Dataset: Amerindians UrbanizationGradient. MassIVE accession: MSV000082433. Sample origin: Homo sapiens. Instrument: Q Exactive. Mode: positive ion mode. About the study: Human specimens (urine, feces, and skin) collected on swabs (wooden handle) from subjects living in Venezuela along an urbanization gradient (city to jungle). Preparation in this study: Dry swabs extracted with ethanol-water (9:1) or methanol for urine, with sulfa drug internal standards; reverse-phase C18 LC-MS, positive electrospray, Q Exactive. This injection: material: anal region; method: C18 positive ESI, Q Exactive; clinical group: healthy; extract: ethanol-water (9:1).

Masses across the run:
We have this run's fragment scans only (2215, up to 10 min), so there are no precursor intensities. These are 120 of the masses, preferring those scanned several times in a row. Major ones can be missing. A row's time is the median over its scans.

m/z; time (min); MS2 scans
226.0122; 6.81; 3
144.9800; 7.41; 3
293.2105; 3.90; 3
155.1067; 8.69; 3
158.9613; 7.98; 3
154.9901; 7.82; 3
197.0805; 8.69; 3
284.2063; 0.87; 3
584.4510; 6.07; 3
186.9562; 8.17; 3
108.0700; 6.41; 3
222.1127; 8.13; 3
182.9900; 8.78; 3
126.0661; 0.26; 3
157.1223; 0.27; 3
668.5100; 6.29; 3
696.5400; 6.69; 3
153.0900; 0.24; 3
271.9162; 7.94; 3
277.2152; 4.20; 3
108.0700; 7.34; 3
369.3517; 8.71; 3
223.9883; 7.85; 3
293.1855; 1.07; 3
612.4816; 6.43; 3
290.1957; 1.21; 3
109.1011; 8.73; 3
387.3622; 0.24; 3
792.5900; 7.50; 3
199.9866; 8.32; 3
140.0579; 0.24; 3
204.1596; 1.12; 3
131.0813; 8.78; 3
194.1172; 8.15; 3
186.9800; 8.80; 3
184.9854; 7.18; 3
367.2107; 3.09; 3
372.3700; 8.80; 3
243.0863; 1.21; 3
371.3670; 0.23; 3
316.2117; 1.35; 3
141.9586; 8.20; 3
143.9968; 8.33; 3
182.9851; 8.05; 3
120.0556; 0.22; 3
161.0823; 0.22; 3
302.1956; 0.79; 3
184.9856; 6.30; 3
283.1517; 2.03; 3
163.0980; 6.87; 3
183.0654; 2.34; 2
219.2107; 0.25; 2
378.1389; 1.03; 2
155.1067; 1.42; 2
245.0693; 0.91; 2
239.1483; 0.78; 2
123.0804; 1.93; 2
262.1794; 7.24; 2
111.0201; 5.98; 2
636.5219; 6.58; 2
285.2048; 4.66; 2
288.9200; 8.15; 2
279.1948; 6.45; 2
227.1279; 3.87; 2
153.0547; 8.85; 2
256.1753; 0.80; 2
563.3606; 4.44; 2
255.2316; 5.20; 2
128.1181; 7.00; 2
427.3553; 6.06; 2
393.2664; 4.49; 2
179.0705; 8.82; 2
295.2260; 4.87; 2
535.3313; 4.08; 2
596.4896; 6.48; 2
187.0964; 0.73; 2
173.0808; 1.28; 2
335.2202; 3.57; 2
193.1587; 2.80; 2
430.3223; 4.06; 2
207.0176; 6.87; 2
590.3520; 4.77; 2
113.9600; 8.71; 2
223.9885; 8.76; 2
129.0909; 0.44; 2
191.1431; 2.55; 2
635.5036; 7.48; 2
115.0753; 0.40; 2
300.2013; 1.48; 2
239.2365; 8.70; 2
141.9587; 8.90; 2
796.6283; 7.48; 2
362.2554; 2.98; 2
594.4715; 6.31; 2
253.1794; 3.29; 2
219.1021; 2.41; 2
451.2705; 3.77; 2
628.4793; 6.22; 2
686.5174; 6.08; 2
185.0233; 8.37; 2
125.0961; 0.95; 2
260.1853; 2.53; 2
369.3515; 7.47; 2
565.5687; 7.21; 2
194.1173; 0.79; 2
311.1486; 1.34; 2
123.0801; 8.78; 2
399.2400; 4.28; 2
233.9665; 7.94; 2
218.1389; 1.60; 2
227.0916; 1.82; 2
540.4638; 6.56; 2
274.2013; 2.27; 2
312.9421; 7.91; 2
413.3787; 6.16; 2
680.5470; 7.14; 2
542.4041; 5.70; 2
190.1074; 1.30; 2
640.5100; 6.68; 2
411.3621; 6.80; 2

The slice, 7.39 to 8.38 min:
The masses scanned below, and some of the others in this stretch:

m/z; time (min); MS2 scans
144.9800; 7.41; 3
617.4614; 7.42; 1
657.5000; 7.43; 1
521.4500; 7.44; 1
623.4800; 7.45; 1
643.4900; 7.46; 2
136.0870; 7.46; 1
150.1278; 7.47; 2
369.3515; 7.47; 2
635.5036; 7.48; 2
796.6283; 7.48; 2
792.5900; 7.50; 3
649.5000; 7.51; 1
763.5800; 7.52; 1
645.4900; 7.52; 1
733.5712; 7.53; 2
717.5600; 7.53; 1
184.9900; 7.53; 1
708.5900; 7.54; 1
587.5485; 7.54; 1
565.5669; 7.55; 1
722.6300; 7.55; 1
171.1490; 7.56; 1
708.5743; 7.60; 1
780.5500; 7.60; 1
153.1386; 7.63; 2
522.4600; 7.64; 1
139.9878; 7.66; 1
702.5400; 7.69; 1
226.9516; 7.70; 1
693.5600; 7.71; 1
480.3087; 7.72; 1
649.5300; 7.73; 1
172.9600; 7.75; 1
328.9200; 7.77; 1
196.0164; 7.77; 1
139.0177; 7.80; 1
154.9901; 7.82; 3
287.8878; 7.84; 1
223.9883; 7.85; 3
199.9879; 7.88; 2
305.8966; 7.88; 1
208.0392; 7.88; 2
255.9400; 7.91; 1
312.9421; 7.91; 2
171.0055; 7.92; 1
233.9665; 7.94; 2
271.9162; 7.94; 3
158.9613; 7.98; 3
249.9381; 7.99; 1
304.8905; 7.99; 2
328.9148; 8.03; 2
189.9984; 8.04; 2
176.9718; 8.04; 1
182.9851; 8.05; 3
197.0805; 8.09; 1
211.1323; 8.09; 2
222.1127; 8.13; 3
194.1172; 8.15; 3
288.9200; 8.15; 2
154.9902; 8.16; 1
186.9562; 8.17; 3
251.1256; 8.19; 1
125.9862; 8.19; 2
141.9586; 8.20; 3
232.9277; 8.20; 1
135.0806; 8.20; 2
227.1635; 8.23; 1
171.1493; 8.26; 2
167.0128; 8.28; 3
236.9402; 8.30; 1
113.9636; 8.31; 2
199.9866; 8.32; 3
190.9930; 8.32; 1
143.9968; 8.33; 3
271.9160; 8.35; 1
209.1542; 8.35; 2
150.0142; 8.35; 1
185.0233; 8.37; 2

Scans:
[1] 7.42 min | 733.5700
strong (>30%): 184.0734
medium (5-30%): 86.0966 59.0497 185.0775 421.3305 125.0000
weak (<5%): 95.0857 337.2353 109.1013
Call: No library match. Formula: undetermined. Small ions: 86.0966 C5H12N+, 59.0497 C3H7O+.

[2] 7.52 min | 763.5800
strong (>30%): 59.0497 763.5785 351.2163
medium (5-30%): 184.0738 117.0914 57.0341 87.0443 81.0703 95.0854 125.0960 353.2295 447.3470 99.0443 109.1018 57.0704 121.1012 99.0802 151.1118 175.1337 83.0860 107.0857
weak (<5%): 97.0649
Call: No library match. Formula: undetermined. Small ions: 117.0914 C6H13O2+, 109.1018 C8H13+, 107.0857 C8H11+, 99.0443 C5H7O2+, 95.0854 C7H11+, 87.0443 C4H7O2+, 83.0860 C6H11+, 81.0703 C6H9+, 59.0497 C3H7O+, 57.0704 C4H9+, 57.0341 C3H5O+.

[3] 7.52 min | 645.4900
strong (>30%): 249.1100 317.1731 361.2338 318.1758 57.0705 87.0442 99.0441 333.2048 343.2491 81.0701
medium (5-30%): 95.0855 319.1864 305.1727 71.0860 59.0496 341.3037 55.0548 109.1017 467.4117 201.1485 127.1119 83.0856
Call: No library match. Formula: undetermined. Small ions: 127.1119 C8H15O+, 109.1017 C8H13+, 95.0855 C7H11+, 87.0442 C4H7O2+, 83.0856 C6H11+, 81.0701 C6H9+, 71.0860 C5H11+, 59.0496 C3H7O+, 57.0705 C4H9+, 55.0548 C4H7+.

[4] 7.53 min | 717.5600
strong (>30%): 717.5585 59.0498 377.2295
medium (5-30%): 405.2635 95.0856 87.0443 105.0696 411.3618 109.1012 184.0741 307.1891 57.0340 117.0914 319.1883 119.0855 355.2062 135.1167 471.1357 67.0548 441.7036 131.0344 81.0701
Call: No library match. Formula: undetermined. Small ions: 135.1167 C10H15+, 119.0855 C9H11+, 117.0914 C6H13O2+, 109.1012 C8H13+, 105.0696 C8H9+, 95.0856 C7H11+, 87.0443 C4H7O2+, 81.0701 C6H9+, 67.0548 C5H7+, 59.0498 C3H7O+, 57.0340 C3H5O+.

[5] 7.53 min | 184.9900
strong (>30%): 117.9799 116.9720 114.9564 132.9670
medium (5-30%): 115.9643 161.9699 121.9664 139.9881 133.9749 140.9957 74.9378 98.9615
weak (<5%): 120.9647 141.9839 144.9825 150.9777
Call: Reads as inorganic or metal-containing ion. Confidence 0.80.

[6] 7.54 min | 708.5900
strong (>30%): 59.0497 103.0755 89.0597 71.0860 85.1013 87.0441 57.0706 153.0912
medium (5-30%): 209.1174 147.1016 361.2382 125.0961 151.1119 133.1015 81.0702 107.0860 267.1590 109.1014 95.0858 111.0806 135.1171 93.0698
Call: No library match. Formula: undetermined. Small ions: 151.1119 C10H15O+, 135.1171 C10H15+, 111.0806 C7H11O+, 109.1014 C8H13+, 107.0860 C8H11+, 103.0755 C5H11O2+, 95.0858 C7H11+, 93.0698 C7H9+, 89.0597 C4H9O2+, 87.0441 C4H7O2+, 85.1013 C6H13+, 81.0702 C6H9+, 71.0860 C5H11+, 59.0497 C3H7O+, 57.0706 C4H9+. Commonly read as 89.0597 (polyethylene glycol unit), though other structures fit.

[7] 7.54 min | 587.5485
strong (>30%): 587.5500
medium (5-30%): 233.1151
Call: Ion formula C36H72N2NaO2+; adduct and structure open. Another ion of the same compound would help confirm this.

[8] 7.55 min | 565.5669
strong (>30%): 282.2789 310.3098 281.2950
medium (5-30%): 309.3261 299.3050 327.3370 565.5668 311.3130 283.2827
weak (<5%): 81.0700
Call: Likely N-[2-(hexadecanoylamino)ethyl]octadecanamide, CCCCCCCCCCCCCCCCCC(=O)NCCNC(=O)CCCCCCCCCCCCCCC or a close isomer (C36H72N2O2, [M+H]+). Confidence 0.73. Class: Fatty Acyls.
Peaks:
81.0700 = C6H9+
281.2950 = C18H37N2+
282.2789 = C18H36NO+
299.3050 = C18H39N2O+
309.3261 = C20H41N2+
310.3098 = C20H40NO+
327.3370 = C20H43N2O+
565.5668 = C36H73N2O2+ precursor

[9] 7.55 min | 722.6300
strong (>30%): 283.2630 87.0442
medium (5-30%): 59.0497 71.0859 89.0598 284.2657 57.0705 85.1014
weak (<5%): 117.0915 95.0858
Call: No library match. Candidate ion formulas, none certain: C44H84NO6+, score 0.90. The first would be C44H80O6 as [M+NH4]+. Under C44H84NO6+: peaks explained: 283.2630 C18H35O2+, 117.0915 C6H13O2+, 95.0858 C7H11+, 87.0442 C4H7O2+, 85.1014 C6H13+, 71.0859 C5H11+, 59.0497 C3H7O+, 57.0705 C4H9+.

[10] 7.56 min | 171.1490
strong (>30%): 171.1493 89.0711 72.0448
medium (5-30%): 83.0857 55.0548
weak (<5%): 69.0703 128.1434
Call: Likely formula C9H18N2O ([M+H]+, ion C9H19N2O+). Confidence 0.90.
Structure candidates for C9H18N2O [M+H]+, most likely first:
0.28 3-Cyclohexyl-1,1-dimethylurea, CN(C)C(=O)NC1CCCCC1
0.72 not listed
Peaks:
55.0548 = C4H7+
69.0703 = C5H9+
72.0448 = C3H6NO+ loss of C6H13N
83.0857 = C6H11+ loss of C3H8N2O
89.0711 = C3H9N2O+ loss of C6H10
128.1434 = C8H18N+ loss of HNCO
171.1493 = C9H19N2O+ precursor

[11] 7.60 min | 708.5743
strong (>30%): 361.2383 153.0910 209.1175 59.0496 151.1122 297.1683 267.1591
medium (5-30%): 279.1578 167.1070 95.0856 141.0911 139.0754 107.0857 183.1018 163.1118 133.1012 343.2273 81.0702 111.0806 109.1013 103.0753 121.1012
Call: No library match. Candidate ion formulas, none certain: C42H78NO7+, score 0.38. Small ions: 151.1122 C10H15O+, 141.0911 C8H13O2+, 111.0806 C7H11O+, 109.1013 C8H13+, 107.0857 C8H11+, 95.0856 C7H11+, 81.0702 C6H9+, 59.0496 C3H7O+.

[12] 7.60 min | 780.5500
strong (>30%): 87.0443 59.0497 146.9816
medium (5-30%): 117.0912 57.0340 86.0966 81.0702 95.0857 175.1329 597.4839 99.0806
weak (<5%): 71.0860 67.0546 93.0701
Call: Ion formula probably C42H80NNaO8P+. Confidence 0.88.
Peaks:
57.0340 = C3H5O+
59.0497 = C3H7O+
67.0546 = C5H7+
71.0860 = C5H11+
81.0702 = C6H9+
86.0966 = C5H12N+
87.0443 = C4H7O2+
93.0701 = C7H9+
95.0857 = C7H11+
99.0806 = C6H11O+
117.0912 = C6H13O2+
146.9816 = C2H5NaO4P+
175.1329 = C9H19O3+

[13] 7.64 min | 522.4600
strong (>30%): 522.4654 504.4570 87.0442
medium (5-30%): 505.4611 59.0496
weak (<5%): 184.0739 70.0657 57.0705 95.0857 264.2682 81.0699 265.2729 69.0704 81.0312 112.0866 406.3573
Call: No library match. Formula: undetermined. Small ions: 95.0857 C7H11+, 87.0442 C4H7O2+, 81.0699 C6H9+, 70.0657 C4H8N+, 69.0704 C5H9+, 59.0496 C3H7O+, 57.0705 C4H9+.

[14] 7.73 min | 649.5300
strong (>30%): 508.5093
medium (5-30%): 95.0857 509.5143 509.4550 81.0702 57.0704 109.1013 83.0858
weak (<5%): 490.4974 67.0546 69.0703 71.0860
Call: Ion formula probably C35H74N2O6P+. Another ion of the same compound would help confirm this. Confidence 0.54.
Peaks:
57.0704 = C4H9+
67.0546 = C5H7+
69.0703 = C5H9+
71.0860 = C5H11+
81.0702 = C6H9+
83.0858 = C6H11+
95.0857 = C7H11+
109.1013 = C8H13+
490.4974 = C33H64NO+
508.5093 = C33H66NO2+

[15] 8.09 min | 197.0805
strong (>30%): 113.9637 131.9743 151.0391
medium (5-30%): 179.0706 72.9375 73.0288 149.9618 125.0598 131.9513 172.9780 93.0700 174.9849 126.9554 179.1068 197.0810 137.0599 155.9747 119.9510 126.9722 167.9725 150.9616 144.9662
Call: Ion formula probably C10H13O4+. Some main peaks are unassigned, so the spectrum may be mixed.

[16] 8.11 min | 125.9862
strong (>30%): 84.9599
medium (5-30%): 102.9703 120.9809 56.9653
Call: Likely calcium adduct ion: CaC3H4NO2+. Confidence 0.65.

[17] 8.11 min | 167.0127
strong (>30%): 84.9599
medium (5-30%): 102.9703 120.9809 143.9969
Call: Reads as inorganic or metal-containing ion. Confidence 0.80.

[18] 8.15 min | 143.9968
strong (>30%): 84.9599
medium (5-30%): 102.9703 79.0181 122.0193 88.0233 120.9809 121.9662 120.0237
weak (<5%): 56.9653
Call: Reads as inorganic or metal-containing ion. This scan alone may not settle the call. Confidence 0.78.

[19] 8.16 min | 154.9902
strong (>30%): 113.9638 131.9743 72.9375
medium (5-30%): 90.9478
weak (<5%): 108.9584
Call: Reads as inorganic or metal-containing ion. Confidence 0.80.

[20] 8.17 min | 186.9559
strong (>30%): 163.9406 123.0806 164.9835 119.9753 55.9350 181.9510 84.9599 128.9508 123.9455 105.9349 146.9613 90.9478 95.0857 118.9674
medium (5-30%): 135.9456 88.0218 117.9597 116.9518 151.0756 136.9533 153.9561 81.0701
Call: Reads as inorganic or metal-containing ion. Confidence 0.80.

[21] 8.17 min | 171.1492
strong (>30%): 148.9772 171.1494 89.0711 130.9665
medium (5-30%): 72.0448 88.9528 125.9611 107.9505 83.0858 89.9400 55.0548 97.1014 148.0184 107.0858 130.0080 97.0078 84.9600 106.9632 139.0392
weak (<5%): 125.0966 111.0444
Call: Ion formula probably C9H19N2O+. Some main peaks are unassigned, so the spectrum may be mixed.

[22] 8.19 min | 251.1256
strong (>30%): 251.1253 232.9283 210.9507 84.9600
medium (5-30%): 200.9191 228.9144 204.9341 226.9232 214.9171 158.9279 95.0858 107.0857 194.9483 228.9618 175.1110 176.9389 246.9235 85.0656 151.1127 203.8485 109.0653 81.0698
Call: Reads as inorganic or metal-containing ion. Confidence 0.80.

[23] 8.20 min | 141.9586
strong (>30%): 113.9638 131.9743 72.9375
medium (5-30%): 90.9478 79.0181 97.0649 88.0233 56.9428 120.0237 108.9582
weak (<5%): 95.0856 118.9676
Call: Reads as inorganic or metal-containing ion. Confidence 0.80.

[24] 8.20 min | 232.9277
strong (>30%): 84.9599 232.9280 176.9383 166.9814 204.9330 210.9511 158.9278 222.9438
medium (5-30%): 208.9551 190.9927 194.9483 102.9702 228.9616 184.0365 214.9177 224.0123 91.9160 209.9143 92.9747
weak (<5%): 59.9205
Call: Reads as inorganic or metal-containing ion. Confidence 0.80.

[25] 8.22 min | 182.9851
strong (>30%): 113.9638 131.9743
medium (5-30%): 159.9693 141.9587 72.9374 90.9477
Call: Reads as inorganic or metal-containing ion. Confidence 0.80.

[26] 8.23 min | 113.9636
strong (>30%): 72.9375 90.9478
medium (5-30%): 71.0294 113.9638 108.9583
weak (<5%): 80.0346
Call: Likely iron adduct ion: FeC2H4NO+. Confidence 0.97.

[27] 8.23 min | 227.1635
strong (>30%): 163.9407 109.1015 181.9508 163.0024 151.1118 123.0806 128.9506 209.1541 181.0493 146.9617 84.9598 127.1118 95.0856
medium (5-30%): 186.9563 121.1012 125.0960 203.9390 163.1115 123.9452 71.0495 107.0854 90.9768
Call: Ion formula probably C13H23O3+.

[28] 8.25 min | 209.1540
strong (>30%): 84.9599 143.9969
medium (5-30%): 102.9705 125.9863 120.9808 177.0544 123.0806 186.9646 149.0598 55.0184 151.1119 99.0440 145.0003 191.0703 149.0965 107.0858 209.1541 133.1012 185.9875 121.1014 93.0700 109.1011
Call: Ion formula C13H21O2+; adduct and structure open. This scan alone may not settle the call. Some main peaks are unassigned, so the spectrum may be mixed.

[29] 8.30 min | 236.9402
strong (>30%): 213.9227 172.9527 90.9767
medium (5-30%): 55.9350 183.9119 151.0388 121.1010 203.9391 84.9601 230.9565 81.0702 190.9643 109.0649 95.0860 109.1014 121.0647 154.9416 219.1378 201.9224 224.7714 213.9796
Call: Reads as inorganic or metal-containing ion. Confidence 0.80.

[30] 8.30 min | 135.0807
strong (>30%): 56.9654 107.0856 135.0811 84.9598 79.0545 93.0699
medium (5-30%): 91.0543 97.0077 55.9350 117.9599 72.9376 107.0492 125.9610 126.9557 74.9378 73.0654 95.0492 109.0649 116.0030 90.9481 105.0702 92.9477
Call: Ion formula C9H11O+; adduct and structure open.

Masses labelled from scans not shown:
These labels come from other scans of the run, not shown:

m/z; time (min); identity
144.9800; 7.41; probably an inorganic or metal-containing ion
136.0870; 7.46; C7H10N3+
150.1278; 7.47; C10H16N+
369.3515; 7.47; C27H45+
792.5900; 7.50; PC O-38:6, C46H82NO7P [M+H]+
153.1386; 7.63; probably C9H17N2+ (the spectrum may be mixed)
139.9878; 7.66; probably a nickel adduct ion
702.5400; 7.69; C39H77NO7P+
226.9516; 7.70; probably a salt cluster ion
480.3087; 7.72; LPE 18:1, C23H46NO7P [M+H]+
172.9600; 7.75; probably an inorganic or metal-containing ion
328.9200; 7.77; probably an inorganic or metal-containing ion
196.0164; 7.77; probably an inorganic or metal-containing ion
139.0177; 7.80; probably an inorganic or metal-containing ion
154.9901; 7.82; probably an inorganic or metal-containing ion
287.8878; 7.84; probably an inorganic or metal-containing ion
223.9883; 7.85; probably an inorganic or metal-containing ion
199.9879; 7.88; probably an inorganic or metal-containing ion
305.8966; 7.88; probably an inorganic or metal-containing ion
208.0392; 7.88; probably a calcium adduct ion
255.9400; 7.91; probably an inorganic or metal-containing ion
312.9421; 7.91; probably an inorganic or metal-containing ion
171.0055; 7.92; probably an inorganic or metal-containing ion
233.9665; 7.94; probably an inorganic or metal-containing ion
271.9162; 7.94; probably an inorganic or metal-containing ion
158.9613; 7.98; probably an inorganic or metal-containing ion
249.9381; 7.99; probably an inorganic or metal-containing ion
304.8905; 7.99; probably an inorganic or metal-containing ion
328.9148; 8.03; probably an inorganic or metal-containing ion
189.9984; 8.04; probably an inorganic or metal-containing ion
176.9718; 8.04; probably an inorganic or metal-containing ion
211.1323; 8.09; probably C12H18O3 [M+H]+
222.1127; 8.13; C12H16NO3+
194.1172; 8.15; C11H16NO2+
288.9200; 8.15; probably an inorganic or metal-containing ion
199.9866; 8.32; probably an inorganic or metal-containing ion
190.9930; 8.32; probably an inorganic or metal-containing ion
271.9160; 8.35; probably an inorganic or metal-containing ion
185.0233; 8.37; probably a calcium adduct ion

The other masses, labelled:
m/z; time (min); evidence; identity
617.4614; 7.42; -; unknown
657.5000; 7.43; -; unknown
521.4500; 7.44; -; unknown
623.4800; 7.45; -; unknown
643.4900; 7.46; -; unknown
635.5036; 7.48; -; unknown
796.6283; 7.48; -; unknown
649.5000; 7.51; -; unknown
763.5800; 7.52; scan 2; unknown
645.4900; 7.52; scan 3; unknown
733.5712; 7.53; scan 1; unknown
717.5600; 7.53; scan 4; unknown
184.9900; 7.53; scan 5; probably an inorganic or metal-containing ion
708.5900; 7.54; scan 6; unknown
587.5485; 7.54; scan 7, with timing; probably [M+Na]+ of the molecule that gives 565.5669 (likely N-[2-(hexadecanoylamino)ethyl]octadecanamide or an isomer), usually a lab contaminant
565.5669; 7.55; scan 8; likely N-[2-(hexadecanoylamino)ethyl]octadecanamide or an isomer, C36H72N2O2 [M+H]+, usually a lab contaminant
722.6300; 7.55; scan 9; unknown
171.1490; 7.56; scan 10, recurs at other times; probably C9H18N2O [M+H]+ (perhaps background, or a peak's tail)
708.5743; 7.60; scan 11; unknown
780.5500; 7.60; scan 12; tentatively C42H80NNaO8P+
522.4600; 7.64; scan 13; unknown
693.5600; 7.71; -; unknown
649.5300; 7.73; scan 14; tentatively C35H74N2O6P+
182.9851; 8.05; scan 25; probably an inorganic or metal-containing ion
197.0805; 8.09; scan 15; tentatively C10H13O4+ (the spectrum may be mixed)
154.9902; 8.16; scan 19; probably an inorganic or metal-containing ion
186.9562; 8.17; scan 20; probably an inorganic or metal-containing ion
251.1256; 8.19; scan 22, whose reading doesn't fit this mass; unknown
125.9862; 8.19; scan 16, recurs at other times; probably a calcium adduct ion (perhaps background, or a peak's tail)
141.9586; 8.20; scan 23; probably an inorganic or metal-containing ion
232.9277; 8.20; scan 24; probably an inorganic or metal-containing ion
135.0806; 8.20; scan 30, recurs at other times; probably C9H11O+ (perhaps background, or a peak's tail)
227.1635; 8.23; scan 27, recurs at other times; tentatively C13H23O3+ (perhaps background, or a peak's tail)
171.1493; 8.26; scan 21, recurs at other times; tentatively C9H19N2O+ (the spectrum may be mixed) (perhaps background, or a peak's tail)
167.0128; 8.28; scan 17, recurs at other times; probably an inorganic or metal-containing ion (perhaps background, or a peak's tail)
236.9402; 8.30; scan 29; probably an inorganic or metal-containing ion
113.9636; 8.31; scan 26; probably an iron adduct ion
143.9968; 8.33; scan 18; probably an inorganic or metal-containing ion
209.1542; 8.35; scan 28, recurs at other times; probably C13H21O2+ (the spectrum may be mixed) (perhaps background, or a peak's tail)
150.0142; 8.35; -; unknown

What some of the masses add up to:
- At 7.55 min, 2 masses probably come from one molecule, likely N-[2-(hexadecanoylamino)ethyl]octadecanamide or an isomer (C36H72N2O2), usually a lab contaminant: 565.5669 [M+H]+ and 587.5485 [M+Na]+.